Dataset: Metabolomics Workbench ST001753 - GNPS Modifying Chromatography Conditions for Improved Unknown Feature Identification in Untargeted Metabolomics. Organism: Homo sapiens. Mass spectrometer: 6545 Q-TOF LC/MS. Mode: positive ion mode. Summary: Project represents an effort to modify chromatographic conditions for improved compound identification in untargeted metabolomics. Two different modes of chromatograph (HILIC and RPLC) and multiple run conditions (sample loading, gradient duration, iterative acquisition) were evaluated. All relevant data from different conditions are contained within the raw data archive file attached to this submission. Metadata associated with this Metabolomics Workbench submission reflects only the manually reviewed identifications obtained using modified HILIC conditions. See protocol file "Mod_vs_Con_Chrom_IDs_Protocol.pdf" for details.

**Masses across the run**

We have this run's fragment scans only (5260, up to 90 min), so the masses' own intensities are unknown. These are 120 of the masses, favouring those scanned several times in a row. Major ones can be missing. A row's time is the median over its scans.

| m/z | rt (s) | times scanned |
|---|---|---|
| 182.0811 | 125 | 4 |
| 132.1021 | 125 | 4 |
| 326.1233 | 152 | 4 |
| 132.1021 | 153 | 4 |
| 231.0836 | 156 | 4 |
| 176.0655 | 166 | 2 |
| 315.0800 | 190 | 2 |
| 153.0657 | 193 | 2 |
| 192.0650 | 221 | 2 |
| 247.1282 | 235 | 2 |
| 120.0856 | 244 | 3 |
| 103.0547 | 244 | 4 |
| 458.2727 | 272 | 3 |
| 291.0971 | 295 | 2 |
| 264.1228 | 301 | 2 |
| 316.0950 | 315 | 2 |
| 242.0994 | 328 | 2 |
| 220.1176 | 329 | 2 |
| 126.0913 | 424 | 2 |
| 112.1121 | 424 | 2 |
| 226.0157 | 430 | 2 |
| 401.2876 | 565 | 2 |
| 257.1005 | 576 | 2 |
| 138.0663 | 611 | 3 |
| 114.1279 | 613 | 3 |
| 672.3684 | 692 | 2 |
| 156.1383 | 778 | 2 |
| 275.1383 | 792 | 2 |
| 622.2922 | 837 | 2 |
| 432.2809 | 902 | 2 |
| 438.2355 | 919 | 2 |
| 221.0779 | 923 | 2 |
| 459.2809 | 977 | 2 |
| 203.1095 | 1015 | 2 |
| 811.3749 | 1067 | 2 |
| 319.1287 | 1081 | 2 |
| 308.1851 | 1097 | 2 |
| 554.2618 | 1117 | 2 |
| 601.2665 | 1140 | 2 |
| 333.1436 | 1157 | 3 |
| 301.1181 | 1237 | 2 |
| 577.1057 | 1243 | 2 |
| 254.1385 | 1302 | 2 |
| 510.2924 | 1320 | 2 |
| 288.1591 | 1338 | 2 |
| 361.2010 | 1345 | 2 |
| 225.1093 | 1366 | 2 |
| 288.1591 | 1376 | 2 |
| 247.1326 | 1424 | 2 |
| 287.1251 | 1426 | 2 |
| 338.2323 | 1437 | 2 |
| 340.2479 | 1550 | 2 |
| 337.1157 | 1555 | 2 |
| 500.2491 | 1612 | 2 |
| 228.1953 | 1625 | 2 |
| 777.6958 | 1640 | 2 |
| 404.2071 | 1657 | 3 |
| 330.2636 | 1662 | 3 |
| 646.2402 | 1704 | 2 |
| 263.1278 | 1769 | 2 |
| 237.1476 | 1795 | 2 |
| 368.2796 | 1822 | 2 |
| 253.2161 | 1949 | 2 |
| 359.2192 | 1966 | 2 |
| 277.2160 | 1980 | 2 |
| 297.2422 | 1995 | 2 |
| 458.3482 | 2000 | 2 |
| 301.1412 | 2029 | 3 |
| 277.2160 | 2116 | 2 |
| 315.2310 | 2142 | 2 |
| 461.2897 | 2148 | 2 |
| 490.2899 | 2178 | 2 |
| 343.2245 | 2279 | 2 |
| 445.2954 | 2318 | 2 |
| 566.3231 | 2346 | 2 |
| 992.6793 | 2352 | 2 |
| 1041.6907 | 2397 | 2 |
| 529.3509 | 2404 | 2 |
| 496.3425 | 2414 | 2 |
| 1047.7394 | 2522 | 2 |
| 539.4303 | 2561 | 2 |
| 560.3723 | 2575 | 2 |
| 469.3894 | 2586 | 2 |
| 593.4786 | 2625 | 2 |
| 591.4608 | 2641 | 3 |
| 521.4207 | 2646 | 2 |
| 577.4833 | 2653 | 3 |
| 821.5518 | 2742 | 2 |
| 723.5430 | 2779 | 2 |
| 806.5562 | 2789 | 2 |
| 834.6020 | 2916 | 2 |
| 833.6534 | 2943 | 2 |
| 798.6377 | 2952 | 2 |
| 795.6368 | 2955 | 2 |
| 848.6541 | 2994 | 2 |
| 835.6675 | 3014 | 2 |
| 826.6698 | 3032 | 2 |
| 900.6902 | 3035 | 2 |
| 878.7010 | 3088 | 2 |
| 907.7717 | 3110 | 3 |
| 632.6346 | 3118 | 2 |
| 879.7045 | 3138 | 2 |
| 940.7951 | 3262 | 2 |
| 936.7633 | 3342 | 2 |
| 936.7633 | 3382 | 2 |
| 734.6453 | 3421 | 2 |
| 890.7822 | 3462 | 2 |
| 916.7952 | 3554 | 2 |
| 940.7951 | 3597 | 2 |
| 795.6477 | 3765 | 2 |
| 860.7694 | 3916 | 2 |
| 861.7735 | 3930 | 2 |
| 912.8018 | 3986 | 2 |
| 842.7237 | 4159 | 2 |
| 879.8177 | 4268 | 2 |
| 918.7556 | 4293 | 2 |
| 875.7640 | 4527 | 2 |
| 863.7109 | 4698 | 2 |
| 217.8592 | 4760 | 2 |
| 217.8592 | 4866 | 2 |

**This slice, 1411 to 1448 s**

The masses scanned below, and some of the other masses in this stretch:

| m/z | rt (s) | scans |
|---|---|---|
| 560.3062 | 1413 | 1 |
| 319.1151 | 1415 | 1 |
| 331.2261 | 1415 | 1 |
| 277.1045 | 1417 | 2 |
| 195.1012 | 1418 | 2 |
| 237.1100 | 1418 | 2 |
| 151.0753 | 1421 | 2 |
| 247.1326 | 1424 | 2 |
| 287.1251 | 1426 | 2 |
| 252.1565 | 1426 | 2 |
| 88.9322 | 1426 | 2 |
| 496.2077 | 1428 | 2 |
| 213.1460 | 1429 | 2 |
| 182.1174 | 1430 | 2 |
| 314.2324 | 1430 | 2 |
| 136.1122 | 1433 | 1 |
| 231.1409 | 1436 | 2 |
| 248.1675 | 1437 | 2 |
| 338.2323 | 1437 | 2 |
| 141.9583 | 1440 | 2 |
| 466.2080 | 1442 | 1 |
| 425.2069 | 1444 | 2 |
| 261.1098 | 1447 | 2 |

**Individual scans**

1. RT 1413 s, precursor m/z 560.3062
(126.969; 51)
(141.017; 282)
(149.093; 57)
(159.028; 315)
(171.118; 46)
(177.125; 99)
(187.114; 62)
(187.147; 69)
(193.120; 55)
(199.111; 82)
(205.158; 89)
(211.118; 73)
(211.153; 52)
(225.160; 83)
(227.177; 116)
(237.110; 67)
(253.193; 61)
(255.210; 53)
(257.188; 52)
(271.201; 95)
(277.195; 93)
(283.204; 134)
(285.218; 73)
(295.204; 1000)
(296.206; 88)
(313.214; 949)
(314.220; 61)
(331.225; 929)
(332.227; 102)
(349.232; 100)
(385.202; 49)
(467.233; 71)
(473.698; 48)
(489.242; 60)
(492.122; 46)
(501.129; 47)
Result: C27H46NO11+; most likely C27H42O11 as [M+NH4]+. No structure assigned. (p = 0.78).
Possible structures for C27H42O11 [M+NH4]+ (probability):
- CC12CCC(O)CC1CCC1C2C(O)CC2(C)C1CCC2(O)C(=O)COC1OC(C(=O)O)C(O)C(O)C1O (0.14)
- other (0.86)
Peak formulas, by exact mass:
- 141.017 C6H5O4+
- 159.028 C6H7O5+
- 187.147 C14H19+
- 199.111 C14H15O+
- 205.158 C14H21O+
- 211.118 C8H19O6+
- 253.193 C19H25+
- 255.210 C19H27+
- 277.195 C21H25+
- 283.204 C20H27O+
- 295.204 C21H27O+
- 331.225 C21H31O3+

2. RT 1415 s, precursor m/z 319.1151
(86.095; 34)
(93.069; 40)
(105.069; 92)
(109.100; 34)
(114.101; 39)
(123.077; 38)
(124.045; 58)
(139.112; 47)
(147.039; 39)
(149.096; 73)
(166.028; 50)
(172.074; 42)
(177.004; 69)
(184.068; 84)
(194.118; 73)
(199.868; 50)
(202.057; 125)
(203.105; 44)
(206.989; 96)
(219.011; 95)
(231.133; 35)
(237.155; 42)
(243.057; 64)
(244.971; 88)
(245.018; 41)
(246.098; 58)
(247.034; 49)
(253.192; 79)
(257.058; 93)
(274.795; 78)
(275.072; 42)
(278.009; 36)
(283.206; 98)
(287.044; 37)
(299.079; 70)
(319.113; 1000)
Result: By mass alone: 149.096 C10H13O+, 139.112 C9H15O+, 105.069 C8H9+, 93.069 C7H9+. No formula scored well. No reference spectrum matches.

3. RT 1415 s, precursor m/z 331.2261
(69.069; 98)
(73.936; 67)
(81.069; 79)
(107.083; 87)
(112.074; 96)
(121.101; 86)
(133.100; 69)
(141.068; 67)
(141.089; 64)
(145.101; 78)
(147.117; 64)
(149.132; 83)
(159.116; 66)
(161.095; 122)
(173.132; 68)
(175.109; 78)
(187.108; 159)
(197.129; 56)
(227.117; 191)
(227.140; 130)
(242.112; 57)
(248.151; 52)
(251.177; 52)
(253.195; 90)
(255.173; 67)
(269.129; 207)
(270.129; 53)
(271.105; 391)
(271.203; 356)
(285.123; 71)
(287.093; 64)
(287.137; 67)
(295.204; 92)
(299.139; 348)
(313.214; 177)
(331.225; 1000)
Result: Best ion formula, uncertain: C21H31O3+.

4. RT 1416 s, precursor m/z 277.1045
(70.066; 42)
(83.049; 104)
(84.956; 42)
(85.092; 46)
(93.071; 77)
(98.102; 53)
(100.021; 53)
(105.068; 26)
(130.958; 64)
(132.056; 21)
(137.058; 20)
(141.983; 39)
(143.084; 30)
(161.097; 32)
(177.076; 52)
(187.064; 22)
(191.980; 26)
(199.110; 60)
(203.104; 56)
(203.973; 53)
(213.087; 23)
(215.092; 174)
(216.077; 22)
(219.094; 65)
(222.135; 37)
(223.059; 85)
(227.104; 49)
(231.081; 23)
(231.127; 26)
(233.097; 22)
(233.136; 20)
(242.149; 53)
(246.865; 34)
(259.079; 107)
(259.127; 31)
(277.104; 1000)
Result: Precursor loses CH2O2 + H2O to 213.087, C2H2O3 to 203.104. By mass alone: 83.049 C5H7O+. No formula scored well. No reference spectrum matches.

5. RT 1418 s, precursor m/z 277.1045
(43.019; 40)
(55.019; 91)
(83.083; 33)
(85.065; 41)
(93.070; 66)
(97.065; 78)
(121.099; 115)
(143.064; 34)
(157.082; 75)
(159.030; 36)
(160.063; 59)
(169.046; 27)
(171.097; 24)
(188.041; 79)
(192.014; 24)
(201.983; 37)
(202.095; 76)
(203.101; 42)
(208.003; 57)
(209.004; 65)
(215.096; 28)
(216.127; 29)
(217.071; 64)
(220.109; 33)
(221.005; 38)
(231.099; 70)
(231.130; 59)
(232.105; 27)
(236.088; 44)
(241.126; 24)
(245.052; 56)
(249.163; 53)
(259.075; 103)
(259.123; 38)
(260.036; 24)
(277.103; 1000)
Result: Best ion formula, uncertain: C13H18NaO5+.

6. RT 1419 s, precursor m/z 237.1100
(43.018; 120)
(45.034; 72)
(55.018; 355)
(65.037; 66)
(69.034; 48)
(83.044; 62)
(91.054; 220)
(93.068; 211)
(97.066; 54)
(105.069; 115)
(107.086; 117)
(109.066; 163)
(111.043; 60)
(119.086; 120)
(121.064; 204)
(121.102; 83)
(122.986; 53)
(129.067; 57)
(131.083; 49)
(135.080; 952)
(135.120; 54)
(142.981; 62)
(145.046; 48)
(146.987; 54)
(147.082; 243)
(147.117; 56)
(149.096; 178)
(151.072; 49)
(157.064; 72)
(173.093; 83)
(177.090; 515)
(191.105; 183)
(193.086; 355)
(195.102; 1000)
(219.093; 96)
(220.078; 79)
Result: By mass alone: 149.096 C10H13O+, 107.086 C8H11+, 105.069 C8H9+, 91.054 C7H7+, 55.018 C3H3O+, 45.034 C2H5O+, 43.018 C2H3O+. Formula candidates: C11H18NaO4+, score 0.11. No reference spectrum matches.

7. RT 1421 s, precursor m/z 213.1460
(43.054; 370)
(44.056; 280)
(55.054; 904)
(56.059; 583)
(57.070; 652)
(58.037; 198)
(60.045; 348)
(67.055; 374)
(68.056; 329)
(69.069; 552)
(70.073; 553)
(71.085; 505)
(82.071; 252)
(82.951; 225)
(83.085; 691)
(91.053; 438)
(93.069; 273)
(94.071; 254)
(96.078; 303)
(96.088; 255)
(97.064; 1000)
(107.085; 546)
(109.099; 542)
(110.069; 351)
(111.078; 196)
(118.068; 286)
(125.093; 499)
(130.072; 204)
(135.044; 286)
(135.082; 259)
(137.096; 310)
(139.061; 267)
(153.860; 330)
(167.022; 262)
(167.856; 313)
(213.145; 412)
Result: By mass alone: 137.096 C9H13O+, 107.085 C8H11+, 83.085 C6H11+, 71.085 C5H11+, 57.070 C4H9+, 43.054 C3H7+. No formula scored well. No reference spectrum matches.

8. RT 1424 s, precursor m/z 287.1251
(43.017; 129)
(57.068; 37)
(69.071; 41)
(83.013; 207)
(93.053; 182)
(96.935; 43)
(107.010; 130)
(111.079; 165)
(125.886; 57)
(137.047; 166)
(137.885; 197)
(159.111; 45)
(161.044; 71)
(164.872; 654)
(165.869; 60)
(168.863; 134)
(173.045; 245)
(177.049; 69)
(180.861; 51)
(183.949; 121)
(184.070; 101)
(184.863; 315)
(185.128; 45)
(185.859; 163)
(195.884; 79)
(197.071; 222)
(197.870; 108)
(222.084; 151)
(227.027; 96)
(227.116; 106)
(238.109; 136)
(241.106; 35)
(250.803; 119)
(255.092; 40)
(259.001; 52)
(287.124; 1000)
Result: By mass alone: 83.013 C4H3O2+, 43.017 C2H3O+. No formula scored well. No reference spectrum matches.

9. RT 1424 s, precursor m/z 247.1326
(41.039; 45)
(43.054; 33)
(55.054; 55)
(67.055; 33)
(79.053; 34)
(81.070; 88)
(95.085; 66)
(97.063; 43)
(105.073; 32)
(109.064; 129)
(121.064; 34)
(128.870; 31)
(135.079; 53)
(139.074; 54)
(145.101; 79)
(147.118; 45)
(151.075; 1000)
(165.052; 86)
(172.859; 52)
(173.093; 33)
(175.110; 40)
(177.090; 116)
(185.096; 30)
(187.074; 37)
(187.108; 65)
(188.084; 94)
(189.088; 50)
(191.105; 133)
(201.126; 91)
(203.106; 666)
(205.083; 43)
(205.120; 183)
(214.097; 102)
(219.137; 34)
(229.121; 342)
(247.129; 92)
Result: Ion formula C15H19O3+; adduct and structure open. (p = 1.00). Likely class: Benzopyrans.
Peak formulas, by exact mass:
- 41.039 C3H5+
- 55.054 C4H7+
- 81.070 C6H9+
- 95.085 C7H11+
- 109.064 C7H9O+
- 135.079 C9H11O+
- 139.074 C8H11O2+
- 145.101 C11H13+
- 151.075 C9H11O2+
- 177.090 C11H13O2+
- 201.126 C14H17O+
- 203.106 C13H15O2+
- 214.097 C14H14O2+•

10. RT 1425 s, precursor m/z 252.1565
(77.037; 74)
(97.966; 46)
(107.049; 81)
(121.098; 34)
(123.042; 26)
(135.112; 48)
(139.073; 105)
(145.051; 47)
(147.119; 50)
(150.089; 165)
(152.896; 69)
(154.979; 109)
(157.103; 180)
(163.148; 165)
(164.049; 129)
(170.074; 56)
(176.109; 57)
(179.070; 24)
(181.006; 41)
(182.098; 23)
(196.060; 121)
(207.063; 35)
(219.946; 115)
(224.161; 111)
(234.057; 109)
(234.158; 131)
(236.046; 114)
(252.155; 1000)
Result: Precursor loses CO to 224.161. By mass alone: 135.112 C5H15N2O2+. No formula scored well. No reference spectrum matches.

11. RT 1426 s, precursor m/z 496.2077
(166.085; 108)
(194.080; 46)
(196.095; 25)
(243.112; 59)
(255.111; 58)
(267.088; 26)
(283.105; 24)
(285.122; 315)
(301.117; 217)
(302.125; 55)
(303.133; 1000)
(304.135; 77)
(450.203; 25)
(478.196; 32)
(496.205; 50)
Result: Formula candidates: C23H36ClNNaO7+, score 0.20. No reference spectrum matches.

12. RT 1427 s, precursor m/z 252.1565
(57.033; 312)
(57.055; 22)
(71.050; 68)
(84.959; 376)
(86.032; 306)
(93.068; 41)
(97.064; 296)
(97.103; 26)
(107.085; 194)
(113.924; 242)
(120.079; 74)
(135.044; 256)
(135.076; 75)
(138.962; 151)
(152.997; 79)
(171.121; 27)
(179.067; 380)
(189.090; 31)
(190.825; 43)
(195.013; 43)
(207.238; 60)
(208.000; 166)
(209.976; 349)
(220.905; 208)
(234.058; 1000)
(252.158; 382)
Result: By mass alone: 57.033 C3H5O+. No formula scored well. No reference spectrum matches.

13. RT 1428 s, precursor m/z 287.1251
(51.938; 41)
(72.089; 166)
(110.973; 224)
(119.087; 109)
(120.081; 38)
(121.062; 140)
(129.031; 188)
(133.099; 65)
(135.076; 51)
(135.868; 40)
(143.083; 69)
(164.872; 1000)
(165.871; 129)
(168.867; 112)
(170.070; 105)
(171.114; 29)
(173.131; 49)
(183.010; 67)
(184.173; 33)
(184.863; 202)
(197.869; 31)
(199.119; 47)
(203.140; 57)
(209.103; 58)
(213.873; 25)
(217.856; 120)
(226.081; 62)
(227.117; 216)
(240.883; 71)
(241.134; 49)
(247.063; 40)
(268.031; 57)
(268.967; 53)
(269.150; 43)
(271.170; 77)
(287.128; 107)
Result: Best ion formula, uncertain: C15H20NaO4+. Some main peaks are unassigned, so the spectrum may be mixed.

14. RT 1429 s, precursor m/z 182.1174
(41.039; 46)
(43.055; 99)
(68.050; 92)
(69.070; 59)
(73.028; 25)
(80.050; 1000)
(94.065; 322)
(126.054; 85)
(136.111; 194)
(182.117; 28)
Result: Tentatively 4-methyl-2-(1h-pyrrol-1-yl)pentanoic acid, CC(C)CC(C(=O)O)n1cccc1 (C10H15NO2, [M+H]+). (p = 0.70). Likely class: Carboxylic acids and derivatives.
Possible structures for C10H15NO2 [M+H]+ (probability):
- 4-methyl-2-(1h-pyrrol-1-yl)pentanoic acid, CC(C)CC(C(=O)O)n1cccc1 (0.70)
- 3-methyl-2-(pyrrol-1-ylmethyl)butanoic acid, CC(C)C(Cn1cccc1)C(=O)O (0.03)
- other (0.27)
Peak formulas, by exact mass:
- 41.039 C3H5+
- 43.055 C3H7+
- 68.050 C4H6N+
- 69.070 C5H9+
- 80.050 C5H6N+
- 94.065 C6H8N+
- 126.054 C6H8NO2+
- 136.111 C9H14N+
- 182.117 C10H16NO2+ (precursor)

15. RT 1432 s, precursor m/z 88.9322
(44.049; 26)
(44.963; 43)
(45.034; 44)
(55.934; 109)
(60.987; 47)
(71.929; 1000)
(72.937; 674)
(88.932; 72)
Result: Reads as inorganic or metal-containing ion. (p = 0.80)

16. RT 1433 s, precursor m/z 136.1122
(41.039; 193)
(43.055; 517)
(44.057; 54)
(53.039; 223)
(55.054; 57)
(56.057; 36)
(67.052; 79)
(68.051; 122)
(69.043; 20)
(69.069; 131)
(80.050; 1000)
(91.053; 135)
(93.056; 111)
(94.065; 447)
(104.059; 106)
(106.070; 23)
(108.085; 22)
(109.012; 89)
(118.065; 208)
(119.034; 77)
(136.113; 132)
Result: Best ion formula, uncertain: C9H14N+. Possibly formed in the source. (p = 0.89).
Peak formulas, by exact mass:
- 41.039 C3H5+
- 43.055 C3H7+
- 53.039 C4H5+
- 55.054 C4H7+
- 69.069 C5H9+
- 80.050 C5H6N+
- 94.065 C6H8N+
- 136.113 C9H14N+ (precursor)

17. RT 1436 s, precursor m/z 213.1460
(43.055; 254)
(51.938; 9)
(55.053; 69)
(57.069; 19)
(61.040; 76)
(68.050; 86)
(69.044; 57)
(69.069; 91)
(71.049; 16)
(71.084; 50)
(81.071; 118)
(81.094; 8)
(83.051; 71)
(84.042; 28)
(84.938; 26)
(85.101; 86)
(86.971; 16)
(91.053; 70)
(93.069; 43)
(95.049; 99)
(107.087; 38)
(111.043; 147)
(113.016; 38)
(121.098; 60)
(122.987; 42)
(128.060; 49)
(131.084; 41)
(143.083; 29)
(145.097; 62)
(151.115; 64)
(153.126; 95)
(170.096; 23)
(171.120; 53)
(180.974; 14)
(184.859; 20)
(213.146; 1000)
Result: By mass alone: 93.069 C7H9+, 85.101 C6H13+, 43.055 C3H7+. No formula scored well. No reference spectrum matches.

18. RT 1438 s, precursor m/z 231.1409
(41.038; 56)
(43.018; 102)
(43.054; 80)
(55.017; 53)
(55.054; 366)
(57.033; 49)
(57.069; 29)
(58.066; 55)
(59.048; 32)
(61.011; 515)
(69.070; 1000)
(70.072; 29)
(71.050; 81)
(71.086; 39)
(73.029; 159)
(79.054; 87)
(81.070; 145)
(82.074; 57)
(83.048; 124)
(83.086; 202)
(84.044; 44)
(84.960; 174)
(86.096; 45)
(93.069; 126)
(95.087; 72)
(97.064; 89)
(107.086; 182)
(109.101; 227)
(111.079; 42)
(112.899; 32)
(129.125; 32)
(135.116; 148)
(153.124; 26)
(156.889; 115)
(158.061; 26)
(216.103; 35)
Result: Best ion formula, uncertain: C12H23O2S+. Another ion of the same compound would help confirm this. (p = 0.90).
Peak formulas, by exact mass:
- 41.038 C3H5+
- 43.018 C2H3O+
- 43.054 C3H7+
- 55.017 C3H3O+
- 55.054 C4H7+
- 57.033 C3H5O+
- 61.011 C2H5S+
- 69.070 C5H9+
- 73.029 C3H5O2+
- 79.054 C6H7+
- 81.070 C6H9+
- 83.048 C5H7O+
- 83.086 C6H11+
- 93.069 C7H9+
- 97.064 C6H9O+
- 107.086 C8H11+
- 109.101 C8H13+
- 111.079 C7H11O+
- 135.116 C10H15+

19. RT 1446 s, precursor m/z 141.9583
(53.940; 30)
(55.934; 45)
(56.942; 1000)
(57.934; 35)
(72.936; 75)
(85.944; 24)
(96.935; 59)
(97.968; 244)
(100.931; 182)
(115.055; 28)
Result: Reads as inorganic or metal-containing ion. (p = 0.80)

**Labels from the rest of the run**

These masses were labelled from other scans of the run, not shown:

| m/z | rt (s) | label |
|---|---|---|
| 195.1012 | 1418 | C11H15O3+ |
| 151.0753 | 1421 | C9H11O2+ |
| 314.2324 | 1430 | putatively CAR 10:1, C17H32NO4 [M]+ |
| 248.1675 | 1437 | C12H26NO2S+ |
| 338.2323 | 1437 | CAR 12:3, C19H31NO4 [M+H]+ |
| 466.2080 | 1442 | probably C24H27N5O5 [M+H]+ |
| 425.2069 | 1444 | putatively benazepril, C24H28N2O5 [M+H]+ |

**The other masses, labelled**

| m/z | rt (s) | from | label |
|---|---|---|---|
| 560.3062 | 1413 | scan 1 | probably C27H42O11 [M+NH4]+ |
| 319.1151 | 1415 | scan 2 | unknown |
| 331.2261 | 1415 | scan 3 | tentatively C21H31O3+ |
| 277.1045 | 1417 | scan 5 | tentatively C13H18NaO5+ |
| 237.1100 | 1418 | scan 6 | unknown |
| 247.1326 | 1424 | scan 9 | C15H19O3+ |
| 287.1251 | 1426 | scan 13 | tentatively C15H20NaO4+ (the spectrum may be mixed) |
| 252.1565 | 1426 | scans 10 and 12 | unknown |
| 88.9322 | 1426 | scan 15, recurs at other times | probably an inorganic or metal-containing ion (perhaps background, or a peak's tail) |
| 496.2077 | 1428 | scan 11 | unknown |
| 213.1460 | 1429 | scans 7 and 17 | unknown |
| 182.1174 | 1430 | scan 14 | tentatively 4-methyl-2-(1h-pyrrol-1-yl)pentanoic acid, C10H15NO2 [M+H]+ |
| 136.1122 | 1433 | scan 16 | tentatively C9H14N+ |
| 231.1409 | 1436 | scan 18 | tentatively C12H23O2S+ |
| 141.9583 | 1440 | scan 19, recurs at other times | probably an inorganic or metal-containing ion (perhaps background, or a peak's tail) |
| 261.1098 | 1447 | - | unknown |